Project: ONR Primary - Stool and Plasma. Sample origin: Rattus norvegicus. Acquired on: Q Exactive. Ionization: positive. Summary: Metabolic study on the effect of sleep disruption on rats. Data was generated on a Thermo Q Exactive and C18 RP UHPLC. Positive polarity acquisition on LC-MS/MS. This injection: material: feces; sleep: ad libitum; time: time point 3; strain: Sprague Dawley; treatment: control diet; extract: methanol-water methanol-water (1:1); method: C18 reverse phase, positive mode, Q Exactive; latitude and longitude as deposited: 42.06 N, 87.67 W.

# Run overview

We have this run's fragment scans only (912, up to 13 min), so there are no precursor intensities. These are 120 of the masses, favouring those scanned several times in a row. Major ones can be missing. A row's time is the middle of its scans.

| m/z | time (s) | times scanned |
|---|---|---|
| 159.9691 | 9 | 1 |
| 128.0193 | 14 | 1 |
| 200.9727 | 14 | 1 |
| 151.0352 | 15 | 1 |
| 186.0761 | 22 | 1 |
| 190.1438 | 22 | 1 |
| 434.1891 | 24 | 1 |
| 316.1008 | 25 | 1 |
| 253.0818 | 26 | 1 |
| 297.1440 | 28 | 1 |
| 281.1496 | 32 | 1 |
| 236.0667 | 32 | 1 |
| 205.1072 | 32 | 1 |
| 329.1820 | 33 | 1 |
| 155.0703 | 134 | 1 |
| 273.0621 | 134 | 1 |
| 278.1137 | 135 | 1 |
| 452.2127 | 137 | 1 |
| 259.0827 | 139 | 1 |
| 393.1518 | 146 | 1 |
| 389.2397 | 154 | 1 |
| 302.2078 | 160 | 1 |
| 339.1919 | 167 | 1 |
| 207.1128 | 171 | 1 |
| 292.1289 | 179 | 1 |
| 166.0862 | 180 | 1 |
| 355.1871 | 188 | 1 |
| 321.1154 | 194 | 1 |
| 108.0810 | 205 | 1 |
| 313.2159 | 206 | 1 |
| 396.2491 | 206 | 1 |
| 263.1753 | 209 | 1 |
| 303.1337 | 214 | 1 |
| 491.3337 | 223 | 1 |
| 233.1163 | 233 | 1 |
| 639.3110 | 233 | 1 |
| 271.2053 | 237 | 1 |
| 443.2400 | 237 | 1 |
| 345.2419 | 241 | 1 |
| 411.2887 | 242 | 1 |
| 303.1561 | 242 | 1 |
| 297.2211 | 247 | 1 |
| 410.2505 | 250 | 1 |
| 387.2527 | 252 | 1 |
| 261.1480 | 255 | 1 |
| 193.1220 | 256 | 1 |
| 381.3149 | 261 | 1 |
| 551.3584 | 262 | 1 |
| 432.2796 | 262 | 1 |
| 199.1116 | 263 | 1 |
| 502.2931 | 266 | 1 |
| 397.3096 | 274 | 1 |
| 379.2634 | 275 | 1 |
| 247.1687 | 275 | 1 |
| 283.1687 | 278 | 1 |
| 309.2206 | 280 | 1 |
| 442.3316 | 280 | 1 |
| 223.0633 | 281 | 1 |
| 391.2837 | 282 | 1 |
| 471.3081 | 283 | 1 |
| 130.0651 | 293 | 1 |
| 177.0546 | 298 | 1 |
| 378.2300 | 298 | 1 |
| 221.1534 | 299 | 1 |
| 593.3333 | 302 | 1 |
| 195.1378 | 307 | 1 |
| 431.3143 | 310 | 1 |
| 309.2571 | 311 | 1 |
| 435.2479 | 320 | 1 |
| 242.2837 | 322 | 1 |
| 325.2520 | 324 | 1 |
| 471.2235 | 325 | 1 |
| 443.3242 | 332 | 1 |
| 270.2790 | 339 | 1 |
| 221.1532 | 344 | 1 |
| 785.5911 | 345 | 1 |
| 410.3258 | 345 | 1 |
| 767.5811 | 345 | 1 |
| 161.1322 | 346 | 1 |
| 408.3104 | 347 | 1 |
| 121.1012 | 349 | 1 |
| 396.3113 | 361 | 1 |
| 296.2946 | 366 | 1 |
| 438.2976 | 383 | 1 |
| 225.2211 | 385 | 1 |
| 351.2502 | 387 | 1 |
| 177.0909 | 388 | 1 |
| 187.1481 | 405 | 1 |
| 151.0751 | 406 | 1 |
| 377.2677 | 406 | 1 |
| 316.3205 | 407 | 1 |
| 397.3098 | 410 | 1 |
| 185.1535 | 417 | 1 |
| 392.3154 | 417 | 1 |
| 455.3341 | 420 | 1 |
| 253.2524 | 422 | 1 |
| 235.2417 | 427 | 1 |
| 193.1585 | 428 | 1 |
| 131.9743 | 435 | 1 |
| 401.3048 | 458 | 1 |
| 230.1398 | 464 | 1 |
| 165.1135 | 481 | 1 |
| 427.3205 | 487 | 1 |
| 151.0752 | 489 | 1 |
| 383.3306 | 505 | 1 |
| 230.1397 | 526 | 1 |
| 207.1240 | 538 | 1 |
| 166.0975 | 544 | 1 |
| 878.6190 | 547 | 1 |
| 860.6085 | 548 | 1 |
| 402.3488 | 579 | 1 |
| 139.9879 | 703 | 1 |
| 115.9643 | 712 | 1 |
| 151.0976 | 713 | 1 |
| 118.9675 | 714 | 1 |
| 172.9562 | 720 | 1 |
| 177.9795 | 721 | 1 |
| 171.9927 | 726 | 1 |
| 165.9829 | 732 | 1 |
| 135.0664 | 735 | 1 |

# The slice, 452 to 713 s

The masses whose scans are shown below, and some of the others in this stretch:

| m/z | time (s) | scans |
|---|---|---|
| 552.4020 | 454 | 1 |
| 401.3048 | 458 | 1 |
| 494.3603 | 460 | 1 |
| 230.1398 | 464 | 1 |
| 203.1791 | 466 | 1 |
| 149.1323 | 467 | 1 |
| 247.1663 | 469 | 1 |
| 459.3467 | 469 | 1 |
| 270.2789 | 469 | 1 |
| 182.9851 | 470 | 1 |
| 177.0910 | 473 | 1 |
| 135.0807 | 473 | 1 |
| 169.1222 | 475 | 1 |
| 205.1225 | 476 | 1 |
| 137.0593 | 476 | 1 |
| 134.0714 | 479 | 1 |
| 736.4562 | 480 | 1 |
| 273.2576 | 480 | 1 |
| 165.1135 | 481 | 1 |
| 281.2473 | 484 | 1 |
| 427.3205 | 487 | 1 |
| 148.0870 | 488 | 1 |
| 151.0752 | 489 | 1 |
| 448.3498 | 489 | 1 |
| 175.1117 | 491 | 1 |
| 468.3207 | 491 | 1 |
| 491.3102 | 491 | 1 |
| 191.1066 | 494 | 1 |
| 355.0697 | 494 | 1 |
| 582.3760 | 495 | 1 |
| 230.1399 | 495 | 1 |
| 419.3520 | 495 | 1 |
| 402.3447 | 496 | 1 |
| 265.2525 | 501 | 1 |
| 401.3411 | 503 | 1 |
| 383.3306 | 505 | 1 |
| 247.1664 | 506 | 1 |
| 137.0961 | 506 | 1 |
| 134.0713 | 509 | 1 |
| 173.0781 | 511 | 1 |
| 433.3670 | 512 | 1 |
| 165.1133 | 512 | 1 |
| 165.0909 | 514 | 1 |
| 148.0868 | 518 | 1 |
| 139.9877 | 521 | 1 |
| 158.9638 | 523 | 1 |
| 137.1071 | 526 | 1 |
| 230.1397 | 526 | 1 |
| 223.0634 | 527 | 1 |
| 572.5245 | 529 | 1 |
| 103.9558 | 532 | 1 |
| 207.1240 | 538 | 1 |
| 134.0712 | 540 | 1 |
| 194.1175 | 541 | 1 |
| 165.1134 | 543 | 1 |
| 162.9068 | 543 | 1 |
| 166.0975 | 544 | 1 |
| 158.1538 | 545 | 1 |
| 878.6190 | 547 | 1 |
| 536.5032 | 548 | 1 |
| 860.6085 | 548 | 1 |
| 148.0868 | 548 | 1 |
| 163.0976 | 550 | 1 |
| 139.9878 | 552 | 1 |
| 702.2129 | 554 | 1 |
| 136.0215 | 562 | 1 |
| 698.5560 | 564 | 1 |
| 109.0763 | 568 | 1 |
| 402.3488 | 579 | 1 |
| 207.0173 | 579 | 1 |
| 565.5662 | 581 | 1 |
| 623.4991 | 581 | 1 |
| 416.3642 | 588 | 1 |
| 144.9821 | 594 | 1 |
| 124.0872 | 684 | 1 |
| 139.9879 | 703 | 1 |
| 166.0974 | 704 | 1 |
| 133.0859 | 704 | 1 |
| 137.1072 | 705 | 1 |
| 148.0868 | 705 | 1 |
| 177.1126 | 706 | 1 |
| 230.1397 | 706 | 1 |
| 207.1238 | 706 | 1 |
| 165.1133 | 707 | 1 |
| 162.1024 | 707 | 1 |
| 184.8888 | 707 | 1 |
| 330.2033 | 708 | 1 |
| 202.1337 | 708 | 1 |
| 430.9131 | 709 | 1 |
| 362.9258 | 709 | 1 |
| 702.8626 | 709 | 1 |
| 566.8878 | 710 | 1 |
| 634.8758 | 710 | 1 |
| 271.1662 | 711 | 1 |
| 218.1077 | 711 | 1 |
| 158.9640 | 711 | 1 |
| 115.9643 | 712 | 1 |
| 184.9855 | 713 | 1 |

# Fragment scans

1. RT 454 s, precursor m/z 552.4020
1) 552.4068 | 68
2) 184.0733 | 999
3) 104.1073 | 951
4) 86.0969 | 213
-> lysophosphatidylcholine; LPC 20:0; C28H58NO7P; [M+H]+.
Peaks:
86.0969: C5H12N+
104.1073: C5H14NO+
184.0733: C5H15NO4P+
552.4068: precursor

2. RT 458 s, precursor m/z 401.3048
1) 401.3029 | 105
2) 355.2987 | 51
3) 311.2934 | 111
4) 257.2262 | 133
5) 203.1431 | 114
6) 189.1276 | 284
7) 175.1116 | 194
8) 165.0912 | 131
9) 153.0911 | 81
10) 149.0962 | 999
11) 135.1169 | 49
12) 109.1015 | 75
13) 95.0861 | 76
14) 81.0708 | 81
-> Best ion formula, uncertain: C26H41O3+.
Peaks:
81.0708: C6H9+
95.0861: C7H11+
109.1015: C8H13+
135.1169: C10H15+
149.0962: C10H13O+
153.0911: C9H13O2+
165.0912: C10H13O2+
175.1116: C12H15O+
189.1276: C13H17O+
203.1431: C14H19O+
257.2262: C19H29+
401.3029: precursor

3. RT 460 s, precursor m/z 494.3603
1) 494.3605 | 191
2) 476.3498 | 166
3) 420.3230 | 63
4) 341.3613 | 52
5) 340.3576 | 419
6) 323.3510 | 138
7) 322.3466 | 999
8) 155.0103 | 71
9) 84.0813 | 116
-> C25H52NO6P, seen as [M+H]+: LPE O-20:1. The chain is known only by its carbons and double bonds. Belongs to ether lysophosphatidylethanolamine.
Peaks:
155.0103: C3H8O5P+
322.3466: C22H44N+
340.3576: C22H46NO+
420.3230: C22H47NO4P+ loss of C3H6O2
476.3498: C25H51NO5P+ loss of H2O
494.3605: precursor

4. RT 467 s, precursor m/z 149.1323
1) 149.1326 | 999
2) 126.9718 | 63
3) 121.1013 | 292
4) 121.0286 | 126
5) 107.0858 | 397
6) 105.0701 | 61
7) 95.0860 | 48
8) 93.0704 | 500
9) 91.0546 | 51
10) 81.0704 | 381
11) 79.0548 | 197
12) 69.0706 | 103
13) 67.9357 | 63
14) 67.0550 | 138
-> Ion formula C11H17+; adduct and structure open.
Peaks:
67.0550: C5H7+ loss of C6H10
69.0706: C5H9+ loss of C6H8
79.0548: C6H7+ loss of C5H10
81.0704: C6H9+ loss of C5H8
91.0546: C7H7+ loss of C4H10
93.0704: C7H9+ loss of C4H8
95.0860: C7H11+ loss of C4H6
105.0701: C8H9+ loss of C3H8
107.0858: C8H11+ loss of C3H6
121.1013: C9H13+ loss of C2H4
149.1326: precursor

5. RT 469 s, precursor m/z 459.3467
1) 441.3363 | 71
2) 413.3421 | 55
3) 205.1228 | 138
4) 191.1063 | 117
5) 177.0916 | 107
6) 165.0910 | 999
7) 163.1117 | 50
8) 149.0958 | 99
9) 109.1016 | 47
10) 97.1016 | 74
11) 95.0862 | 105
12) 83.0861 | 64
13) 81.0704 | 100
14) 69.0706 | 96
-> Ion formula C29H47O4+; adduct and structure open. Likely class: Prenol lipids.
Peaks:
69.0706: C5H9+
81.0704: C6H9+
83.0861: C6H11+
95.0862: C7H11+
97.1016: C7H13+
109.1016: C8H13+
149.0958: C10H13O+
163.1117: C11H15O+
165.0910: C10H13O2+
177.0916: C11H13O2+
191.1063: C12H15O2+
205.1228: C13H17O2+
413.3421: C28H45O2+ loss of CH2O2
441.3363: C29H45O3+ loss of H2O

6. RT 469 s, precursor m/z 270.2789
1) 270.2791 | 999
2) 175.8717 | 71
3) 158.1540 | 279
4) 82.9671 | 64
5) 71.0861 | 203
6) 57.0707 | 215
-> Ion C17H36NO+, likely [M+H]+ of C17H35NO; structure open.
Chance of each structure for C17H35NO [M+H]+:
N,N-bis(2-ethylhexyl)formamide, CCCCC(CC)CN(C=O)CC(CC)CCCC 28%
N,N-dioctylformamide, CCCCCCCCN(C=O)CCCCCCCC 6%
N-octylnonanamide, CCCCCCCCNC(=O)CCCCCCCC 4%
something else 62%
Peaks:
57.0707: C4H9+
71.0861: C5H11+
158.1540: C9H20NO+
270.2791: precursor

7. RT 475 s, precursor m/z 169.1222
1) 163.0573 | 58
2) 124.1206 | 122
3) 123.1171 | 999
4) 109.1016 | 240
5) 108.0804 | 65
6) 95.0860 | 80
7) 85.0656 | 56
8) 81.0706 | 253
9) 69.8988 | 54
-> Ion formula C10H17O2+; adduct and structure open.
Peaks:
81.0706: C6H9+ loss of C4H8O2
85.0656: C5H9O+ loss of C5H8O
95.0860: C7H11+ loss of C3H6O2
109.1016: C8H13+ loss of C2H4O2
123.1171: C9H15+ loss of CH2O2

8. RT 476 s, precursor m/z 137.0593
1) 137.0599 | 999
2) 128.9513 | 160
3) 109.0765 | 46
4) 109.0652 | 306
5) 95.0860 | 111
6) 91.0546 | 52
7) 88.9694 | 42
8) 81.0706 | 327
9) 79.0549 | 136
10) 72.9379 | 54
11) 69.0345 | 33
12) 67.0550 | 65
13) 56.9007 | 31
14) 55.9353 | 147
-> Ion formula C8H9O2+; adduct and structure open.
Peaks:
67.0550: C5H7+ loss of C3H2O2
69.0345: C4H5O+ loss of C4H4O
79.0549: C6H7+ loss of C2H2O2
81.0706: C6H9+ loss of C2O2
91.0546: C7H7+ loss of CH2O2
109.0652: C7H9O+ loss of CO
137.0599: precursor

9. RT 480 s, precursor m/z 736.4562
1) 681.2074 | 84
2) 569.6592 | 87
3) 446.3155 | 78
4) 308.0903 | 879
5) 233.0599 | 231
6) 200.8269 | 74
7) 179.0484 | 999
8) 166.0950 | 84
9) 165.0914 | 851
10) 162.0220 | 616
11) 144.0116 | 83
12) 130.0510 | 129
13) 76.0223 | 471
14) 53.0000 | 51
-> Ion C39H66N3O8S+, likely [M+H]+ of C39H65N3O8S; structure open.
Peaks:
76.0223: C2H6NS+
130.0510: C5H8NO3+
144.0116: C5H6NO2S+
162.0220: C5H8NO3S+
165.0914: C10H13O2+
179.0484: C5H11N2O3S+
308.0903: C15H16O7+•

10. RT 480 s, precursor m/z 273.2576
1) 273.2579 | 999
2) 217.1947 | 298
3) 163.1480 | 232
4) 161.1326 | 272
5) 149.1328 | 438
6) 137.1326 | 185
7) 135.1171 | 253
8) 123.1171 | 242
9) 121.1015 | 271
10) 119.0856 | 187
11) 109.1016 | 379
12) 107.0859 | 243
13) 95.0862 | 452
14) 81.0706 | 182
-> Ion formula C20H33+; adduct and structure open.
Peaks:
81.0706: C6H9+
95.0862: C7H11+
107.0859: C8H11+
109.1016: C8H13+
119.0856: C9H11+
121.1015: C9H13+
123.1171: C9H15+
135.1171: C10H15+
137.1326: C10H17+
149.1328: C11H17+
161.1326: C12H17+
163.1480: C12H19+
217.1947: C16H25+ loss of C4H8
273.2579: precursor

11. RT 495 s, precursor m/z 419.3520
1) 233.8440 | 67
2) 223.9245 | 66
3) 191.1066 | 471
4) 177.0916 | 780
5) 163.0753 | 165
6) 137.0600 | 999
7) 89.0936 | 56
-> Ion formula C27H47O3+; adduct and structure open. Likely class: Prenol lipids.
Peaks:
137.0600: C8H9O2+
163.0753: C10H11O2+
177.0916: C11H13O2+
191.1066: C12H15O2+

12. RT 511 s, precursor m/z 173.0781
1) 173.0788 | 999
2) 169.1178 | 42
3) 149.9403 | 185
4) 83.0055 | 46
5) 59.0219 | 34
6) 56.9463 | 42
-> Likely inorganic or metal-containing ion. A better scan would help confirm this.

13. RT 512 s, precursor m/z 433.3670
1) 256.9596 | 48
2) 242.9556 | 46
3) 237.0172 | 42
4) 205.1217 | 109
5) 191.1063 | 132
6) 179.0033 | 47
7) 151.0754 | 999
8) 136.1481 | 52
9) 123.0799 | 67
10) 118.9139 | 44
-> Formula candidates: C28H49O3+, score 0.69. If right, neutral C28H48O3, [M+H]+. Under C28H49O3+: assigned ions: 191.1063 C12H15O2+, 151.0754 C9H11O2+, 123.0799 C8H11O+.

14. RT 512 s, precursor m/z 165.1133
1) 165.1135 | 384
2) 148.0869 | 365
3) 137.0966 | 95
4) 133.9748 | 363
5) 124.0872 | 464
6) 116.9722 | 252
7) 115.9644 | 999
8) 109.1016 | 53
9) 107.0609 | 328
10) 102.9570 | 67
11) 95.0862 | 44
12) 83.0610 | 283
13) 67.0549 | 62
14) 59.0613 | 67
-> Best ion formula, uncertain: C8H13N4+.

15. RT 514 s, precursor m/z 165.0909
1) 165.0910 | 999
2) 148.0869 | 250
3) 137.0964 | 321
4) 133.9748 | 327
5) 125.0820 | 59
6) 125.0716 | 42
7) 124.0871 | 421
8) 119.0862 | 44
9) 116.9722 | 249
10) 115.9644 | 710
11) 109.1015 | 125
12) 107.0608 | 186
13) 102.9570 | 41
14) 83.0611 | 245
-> Best ion formula, uncertain: C10H13O2+.

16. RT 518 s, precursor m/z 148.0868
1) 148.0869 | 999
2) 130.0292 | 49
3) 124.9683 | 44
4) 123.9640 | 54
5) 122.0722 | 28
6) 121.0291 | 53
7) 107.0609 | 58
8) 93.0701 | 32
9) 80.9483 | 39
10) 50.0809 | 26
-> Best ion formula, uncertain: C8H10N3+.

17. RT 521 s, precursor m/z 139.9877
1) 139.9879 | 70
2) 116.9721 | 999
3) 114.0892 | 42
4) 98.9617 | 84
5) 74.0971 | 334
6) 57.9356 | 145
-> Likely inorganic or metal-containing ion.

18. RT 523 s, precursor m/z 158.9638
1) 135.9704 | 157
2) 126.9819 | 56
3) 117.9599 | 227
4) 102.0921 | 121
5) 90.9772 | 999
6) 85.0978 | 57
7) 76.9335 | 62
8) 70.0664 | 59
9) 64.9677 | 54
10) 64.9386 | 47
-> Likely salt cluster ion.

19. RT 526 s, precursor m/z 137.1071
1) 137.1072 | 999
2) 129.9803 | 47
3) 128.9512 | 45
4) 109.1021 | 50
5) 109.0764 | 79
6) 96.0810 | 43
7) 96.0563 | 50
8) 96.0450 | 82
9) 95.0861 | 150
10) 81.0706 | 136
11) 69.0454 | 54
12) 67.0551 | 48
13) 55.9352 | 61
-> Ion C8H13N2+, likely [M+H]+ of C8H12N2; structure open. A better scan would help confirm this.
Chance of each structure for C8H12N2 [M+H]+:
2-ethyl-3,5-dimethylpyrazine, CCc1ncc(C)nc1C 26%
2-Methyl-3-propylpyrazine, CCCc1nccnc1C 6%
2-cyclobutyl-1-methylimidazole, Cn1ccnc1C1CCC1 5%
something else 63%
Peaks:
67.0551: C5H7+ loss of C3H6N2
69.0454: C3H5N2+ loss of C5H8
81.0706: C6H9+ loss of C2H4N2
95.0861: C7H11+ loss of CH2N2
96.0810: C6H10N+ loss of C2H3N
109.0764: C6H9N2+ loss of C2H4
137.1072: precursor

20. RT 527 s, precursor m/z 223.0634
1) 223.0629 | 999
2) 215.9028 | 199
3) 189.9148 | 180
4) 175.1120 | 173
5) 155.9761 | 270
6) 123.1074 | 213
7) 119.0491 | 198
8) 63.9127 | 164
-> Likely inorganic or metal-containing ion. A better scan would help confirm this.

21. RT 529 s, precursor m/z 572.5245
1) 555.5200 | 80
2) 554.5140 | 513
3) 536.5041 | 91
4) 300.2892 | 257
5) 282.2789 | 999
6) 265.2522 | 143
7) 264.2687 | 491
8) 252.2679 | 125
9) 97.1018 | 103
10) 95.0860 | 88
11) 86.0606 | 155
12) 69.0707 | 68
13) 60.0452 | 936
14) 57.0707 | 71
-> Ion C34H70NO5+, likely [M+H]+ of C34H69NO5; structure open. Likely class: Sphingolipids.
Peaks:
57.0707: C4H9+
60.0452: C2H6NO+
69.0707: C5H9+
86.0606: C4H8NO+
95.0860: C7H11+
97.1018: C7H13+
264.2687: C18H34N+
265.2522: C18H33O+
282.2789: C18H36NO+
300.2892: C18H38NO2+
536.5041: C34H66NO3+ loss of 2 H2O
554.5140: C34H68NO4+ loss of H2O

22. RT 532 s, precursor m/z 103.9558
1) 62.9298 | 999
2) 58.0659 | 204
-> Likely inorganic or metal-containing ion. A better scan would help confirm this.

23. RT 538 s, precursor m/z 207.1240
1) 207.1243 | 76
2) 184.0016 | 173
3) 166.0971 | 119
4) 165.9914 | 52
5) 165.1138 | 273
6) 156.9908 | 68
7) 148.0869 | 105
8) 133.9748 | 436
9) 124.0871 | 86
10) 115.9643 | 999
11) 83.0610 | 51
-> Ion formula C10H15N4O+; adduct and structure open. This ion alone may not settle the call. Much of the strong signal is not assigned to this ion.

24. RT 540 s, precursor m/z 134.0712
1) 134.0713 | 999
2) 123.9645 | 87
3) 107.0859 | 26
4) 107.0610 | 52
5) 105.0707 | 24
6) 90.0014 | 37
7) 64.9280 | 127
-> Ion formula C7H8N3+; adduct and structure open. A better scan would help confirm this.

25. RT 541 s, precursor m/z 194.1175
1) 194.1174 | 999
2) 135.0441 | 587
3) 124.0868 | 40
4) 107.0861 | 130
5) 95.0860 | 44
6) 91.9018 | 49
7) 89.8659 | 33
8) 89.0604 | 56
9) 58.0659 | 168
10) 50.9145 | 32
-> Best ion formula, uncertain: C11H16NO2+.
Chance of each structure for C11H16NO2 [M]+:
(3-carboxyphenyl)methyl-trimethylazanium, C[N+](C)(C)Cc1cccc(C(=O)O)c1 47%
(4-carboxyphenyl)methyl-trimethylazanium, C[N+](C)(C)Cc1ccc(C(=O)O)cc1 5%
something else 48%
Peaks:
58.0659: C3H8N+
95.0860: C7H11+ loss of C4H5NO2
107.0861: C8H11+ loss of C3H5NO2
135.0441: C8H7O2+ loss of C3H9N
194.1174: precursor

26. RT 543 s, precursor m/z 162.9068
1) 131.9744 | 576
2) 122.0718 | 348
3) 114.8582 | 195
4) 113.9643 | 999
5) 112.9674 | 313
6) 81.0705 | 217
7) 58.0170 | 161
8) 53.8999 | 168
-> Likely inorganic or metal-containing ion.

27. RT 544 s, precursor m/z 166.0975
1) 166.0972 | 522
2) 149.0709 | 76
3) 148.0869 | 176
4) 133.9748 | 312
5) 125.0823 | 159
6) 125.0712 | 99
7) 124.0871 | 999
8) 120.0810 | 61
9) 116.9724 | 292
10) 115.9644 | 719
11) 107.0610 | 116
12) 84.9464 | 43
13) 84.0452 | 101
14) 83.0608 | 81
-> Ion formula C8H12N3O+; adduct and structure open. A better scan would help confirm this.

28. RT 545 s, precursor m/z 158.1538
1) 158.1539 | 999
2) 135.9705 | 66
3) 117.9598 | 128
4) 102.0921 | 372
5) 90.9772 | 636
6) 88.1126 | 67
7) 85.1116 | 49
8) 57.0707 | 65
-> Ion C9H20NO+, likely [M+H]+ of C9H19NO; structure open.

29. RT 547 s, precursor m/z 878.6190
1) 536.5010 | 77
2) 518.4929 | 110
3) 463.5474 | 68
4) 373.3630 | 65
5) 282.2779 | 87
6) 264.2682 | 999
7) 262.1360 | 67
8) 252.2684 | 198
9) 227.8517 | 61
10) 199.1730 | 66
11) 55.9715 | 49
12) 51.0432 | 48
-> A weak lead: Hex2Cer 34:1;O3, C46H87NO14, [M+H]+.
Peaks:
252.2684: C17H34N+
264.2682: C18H34N+
518.4929: C34H64NO2+

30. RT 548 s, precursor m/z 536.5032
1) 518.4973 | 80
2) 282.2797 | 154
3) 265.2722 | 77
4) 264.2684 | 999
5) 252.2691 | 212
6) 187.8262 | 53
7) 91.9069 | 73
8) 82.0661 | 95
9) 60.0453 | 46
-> Cer 18:1;O2/16:1, C34H65NO3, [M+H]+; ceramide by its class-specific fragments.
Peaks:
60.0453: C2H6NO+
82.0661: C5H8N+
252.2691: C17H34N+
264.2684: C18H34N+
282.2797: C18H36NO+

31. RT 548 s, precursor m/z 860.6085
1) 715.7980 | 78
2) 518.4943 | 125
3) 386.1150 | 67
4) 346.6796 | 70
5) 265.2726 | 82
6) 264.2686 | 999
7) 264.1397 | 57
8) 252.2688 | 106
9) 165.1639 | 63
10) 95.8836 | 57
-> A weak lead: Hex2Cer 34:2;O2, C46H85NO13, [M+H]+.
Peaks:
165.1639: C12H21+
252.2688: C17H34N+
264.1397: C18H18NO+
264.2686: C18H34N+
518.4943: C34H64NO2+

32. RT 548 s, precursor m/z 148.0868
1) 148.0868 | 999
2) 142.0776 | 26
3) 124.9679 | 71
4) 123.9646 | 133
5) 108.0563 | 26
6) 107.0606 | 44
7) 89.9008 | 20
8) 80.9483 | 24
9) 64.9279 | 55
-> Best ion formula, uncertain: C8H10N3+.

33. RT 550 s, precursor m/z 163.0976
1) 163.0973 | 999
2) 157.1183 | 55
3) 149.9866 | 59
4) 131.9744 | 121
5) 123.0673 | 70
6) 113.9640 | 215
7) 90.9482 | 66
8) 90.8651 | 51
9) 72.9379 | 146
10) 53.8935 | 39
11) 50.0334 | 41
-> Ion formula C8H11N4+; adduct and structure open. A better scan would help confirm this.

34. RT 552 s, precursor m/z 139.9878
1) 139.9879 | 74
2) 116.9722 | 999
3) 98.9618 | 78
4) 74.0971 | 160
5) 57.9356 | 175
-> Likely inorganic or metal-containing ion. A better scan would help confirm this.

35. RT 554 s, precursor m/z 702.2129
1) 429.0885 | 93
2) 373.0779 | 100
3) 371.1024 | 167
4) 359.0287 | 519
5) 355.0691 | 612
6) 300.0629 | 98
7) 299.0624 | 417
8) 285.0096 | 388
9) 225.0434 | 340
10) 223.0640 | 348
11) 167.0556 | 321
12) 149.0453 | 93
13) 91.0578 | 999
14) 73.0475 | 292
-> Likely siloxane background ion.

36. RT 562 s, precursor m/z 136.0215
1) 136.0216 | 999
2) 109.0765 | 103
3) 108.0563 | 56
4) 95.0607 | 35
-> Best ion formula, uncertain: C7H6NS+.

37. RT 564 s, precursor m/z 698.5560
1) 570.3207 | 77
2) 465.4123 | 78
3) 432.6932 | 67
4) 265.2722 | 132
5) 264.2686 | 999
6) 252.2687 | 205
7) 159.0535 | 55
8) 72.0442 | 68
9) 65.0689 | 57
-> [M+H]+ of HexCer 18:1;O2/16:1, C40H75NO8 (rule-based lipid annotation).
Peaks:
72.0442: C3H6NO+
252.2687: C17H34N+
264.2686: C18H34N+

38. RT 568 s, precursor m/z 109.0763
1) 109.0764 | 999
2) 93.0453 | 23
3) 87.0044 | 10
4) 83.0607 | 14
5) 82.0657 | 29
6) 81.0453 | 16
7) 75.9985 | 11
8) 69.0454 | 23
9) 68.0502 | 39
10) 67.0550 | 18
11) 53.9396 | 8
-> Ion formula C6H9N2+; adduct and structure open.
Peaks:
67.0550: C5H7+ loss of CH2N2
68.0502: C4H6N+ loss of C2H3N
69.0454: C3H5N2+ loss of C3H4
81.0453: C4H5N2+ loss of C2H4
82.0657: C5H8N+ loss of HCN
83.0607: C4H7N2+ loss of C2H2
93.0453: C5H5N2+ loss of CH4
109.0764: precursor

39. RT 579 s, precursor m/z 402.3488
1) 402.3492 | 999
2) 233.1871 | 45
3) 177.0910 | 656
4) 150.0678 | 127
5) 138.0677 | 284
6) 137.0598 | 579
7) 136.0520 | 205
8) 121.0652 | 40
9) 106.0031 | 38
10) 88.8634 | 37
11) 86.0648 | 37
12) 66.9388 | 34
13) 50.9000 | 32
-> Formula candidates: C23H49NO2P+, score 0.17. Fragments with one fitting formula: 121.0652 C8H9O+.

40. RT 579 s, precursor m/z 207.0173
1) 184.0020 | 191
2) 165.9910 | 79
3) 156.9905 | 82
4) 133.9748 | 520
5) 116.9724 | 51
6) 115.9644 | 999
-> Likely inorganic or metal-containing ion. A better scan would help confirm this.

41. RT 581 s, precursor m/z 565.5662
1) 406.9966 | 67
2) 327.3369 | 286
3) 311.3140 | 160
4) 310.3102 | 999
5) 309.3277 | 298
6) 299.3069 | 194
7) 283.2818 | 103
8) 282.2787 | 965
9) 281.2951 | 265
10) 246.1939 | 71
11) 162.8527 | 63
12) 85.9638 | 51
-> [M+H]+ of C36H72N2O2; probably N-[2-(hexadecanoylamino)ethyl]octadecanamide, CCCCCCCCCCCCCCCCCC(=O)NCCNC(=O)CCCCCCCCCCCCCCC or a near isomer. Likely class: Fatty Acyls.
Peaks:
281.2951: C18H37N2+
282.2787: C18H36NO+
299.3069: C18H39N2O+
309.3277: C20H41N2+
310.3102: C20H40NO+
327.3369: C20H43N2O+

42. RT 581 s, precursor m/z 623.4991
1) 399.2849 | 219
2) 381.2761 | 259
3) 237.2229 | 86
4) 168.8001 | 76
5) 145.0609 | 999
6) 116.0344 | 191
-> Formula candidates: C36H67N2O6+, score 0.59. Under C36H67N2O6+: fragment formulas: 399.2849 C21H39N2O5+, 381.2761 C21H37N2O4+, 145.0609 C5H9N2O3+, 116.0344 C4H6NO3+.

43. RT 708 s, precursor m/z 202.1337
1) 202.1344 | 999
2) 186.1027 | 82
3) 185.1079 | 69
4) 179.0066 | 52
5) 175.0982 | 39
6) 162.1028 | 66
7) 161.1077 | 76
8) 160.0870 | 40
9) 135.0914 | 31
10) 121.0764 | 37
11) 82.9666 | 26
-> Ion formula C12H16N3+; adduct and structure open.
Peaks:
121.0764: C7H9N2+ loss of C5H7N
135.0914: C8H11N2+ loss of C4H5N
160.0870: C9H10N3+ loss of C3H6
161.1077: C10H13N2+ loss of C2H3N
162.1028: C9H12N3+ loss of C3H4
185.1079: C12H13N2+ loss of NH3
186.1027: C11H12N3+ loss of CH4
202.1344: precursor

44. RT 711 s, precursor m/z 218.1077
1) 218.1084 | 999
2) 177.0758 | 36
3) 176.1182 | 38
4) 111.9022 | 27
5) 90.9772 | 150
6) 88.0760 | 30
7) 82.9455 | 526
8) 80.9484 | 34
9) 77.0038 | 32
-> Likely inorganic or metal-containing ion. A better scan would help confirm this.

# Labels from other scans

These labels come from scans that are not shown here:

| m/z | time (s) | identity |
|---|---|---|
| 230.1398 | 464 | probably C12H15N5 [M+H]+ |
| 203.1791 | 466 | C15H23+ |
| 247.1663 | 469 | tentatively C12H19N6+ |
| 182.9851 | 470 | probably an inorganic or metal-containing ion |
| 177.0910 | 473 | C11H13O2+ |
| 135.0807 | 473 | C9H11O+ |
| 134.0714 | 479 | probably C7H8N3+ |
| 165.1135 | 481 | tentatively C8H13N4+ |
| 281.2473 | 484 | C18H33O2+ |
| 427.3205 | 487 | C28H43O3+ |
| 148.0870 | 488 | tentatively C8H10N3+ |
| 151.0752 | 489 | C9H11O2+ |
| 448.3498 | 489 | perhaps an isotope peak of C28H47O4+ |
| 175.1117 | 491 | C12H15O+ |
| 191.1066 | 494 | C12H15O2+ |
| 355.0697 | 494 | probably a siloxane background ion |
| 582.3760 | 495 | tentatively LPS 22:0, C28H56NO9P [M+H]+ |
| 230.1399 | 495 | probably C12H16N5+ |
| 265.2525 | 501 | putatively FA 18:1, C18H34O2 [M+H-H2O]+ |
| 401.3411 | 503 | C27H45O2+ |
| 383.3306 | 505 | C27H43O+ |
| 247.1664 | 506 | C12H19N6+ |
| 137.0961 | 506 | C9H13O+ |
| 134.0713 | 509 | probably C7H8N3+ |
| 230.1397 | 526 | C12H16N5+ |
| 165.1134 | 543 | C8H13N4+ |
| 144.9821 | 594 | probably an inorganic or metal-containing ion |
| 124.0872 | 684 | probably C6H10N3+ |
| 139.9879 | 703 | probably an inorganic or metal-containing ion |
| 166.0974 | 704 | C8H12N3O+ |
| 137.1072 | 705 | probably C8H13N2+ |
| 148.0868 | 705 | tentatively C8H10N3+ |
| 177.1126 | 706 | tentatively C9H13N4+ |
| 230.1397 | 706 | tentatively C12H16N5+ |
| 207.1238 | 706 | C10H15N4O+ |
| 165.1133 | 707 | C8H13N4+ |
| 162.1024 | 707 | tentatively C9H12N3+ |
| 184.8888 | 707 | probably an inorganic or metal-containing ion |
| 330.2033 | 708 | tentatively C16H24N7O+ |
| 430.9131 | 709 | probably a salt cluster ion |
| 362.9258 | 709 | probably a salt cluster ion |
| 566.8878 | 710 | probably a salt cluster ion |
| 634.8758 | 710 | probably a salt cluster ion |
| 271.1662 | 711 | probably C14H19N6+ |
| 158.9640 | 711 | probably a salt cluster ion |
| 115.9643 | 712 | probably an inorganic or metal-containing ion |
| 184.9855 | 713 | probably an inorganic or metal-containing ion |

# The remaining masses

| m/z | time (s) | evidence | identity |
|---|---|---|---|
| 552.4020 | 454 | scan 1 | LPC 20:0, C28H58NO7P [M+H]+ |
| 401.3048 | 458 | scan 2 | tentatively C26H41O3+ |
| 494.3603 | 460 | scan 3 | putatively LPE O-20:1, C25H52NO6P [M+H]+ |
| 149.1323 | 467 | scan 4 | C11H17+ |
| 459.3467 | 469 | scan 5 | C29H47O4+ |
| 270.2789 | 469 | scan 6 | probably C17H35NO [M+H]+ |
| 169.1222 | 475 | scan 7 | C10H17O2+ |
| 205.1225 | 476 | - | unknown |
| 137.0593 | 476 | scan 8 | C8H9O2+ |
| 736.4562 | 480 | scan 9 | probably C39H65N3O8S [M+H]+ |
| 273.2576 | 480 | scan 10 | C20H33+ |
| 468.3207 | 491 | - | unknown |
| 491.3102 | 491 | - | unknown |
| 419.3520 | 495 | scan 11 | C27H47O3+ |
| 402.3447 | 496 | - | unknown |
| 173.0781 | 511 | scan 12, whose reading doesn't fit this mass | unknown |
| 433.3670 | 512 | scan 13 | unknown |
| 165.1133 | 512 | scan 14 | tentatively C8H13N4+ |
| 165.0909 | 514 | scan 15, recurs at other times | tentatively C10H13O2+ (perhaps background, or a peak's tail) |
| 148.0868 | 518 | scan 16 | tentatively C8H10N3+ |
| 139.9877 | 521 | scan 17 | probably an inorganic or metal-containing ion |
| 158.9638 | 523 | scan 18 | probably a salt cluster ion |
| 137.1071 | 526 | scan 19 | probably C8H12N2 [M+H]+ |
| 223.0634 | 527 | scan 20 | probably an inorganic or metal-containing ion |
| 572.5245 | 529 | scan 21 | probably C34H69NO5 [M+H]+ |
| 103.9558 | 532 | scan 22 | probably an inorganic or metal-containing ion |
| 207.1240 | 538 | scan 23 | probably C10H15N4O+ (the spectrum may be mixed) |
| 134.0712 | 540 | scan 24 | probably C7H8N3+ |
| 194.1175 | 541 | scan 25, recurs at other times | tentatively C11H16NO2+ (perhaps background, or a peak's tail) |
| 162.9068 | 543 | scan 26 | probably an inorganic or metal-containing ion |
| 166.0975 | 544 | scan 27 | probably C8H12N3O+ |
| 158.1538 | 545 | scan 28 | probably C9H19NO [M+H]+ |
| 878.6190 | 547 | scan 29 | tentatively Hex2Cer 34:1;O3, C46H87NO14 [M+H]+ |
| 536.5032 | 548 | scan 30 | Cer 18:1;O2/16:1, C34H65NO3 [M+H]+ |
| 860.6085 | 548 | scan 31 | tentatively Hex2Cer 34:2;O2, C46H85NO13 [M+H]+ |
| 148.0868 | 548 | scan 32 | tentatively C8H10N3+ |
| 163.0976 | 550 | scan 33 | probably C8H11N4+ |
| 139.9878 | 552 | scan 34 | probably an inorganic or metal-containing ion |
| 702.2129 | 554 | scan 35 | probably a siloxane background ion |
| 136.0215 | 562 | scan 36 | tentatively C7H6NS+ |
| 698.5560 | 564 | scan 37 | HexCer 18:1;O2/16:1, C40H75NO8 [M+H]+ |
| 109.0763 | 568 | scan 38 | C6H9N2+ |
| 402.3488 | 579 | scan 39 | unknown |
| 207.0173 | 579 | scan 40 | probably an inorganic or metal-containing ion |
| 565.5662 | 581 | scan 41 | likely N-[2-(hexadecanoylamino)ethyl]octadecanamide or an isomer, C36H72N2O2 [M+H]+, usually a lab contaminant |
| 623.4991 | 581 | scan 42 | unknown |
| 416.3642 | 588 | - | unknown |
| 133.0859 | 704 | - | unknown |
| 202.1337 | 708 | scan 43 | C12H16N3+ |
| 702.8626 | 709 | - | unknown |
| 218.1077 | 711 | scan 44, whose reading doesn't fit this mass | unknown |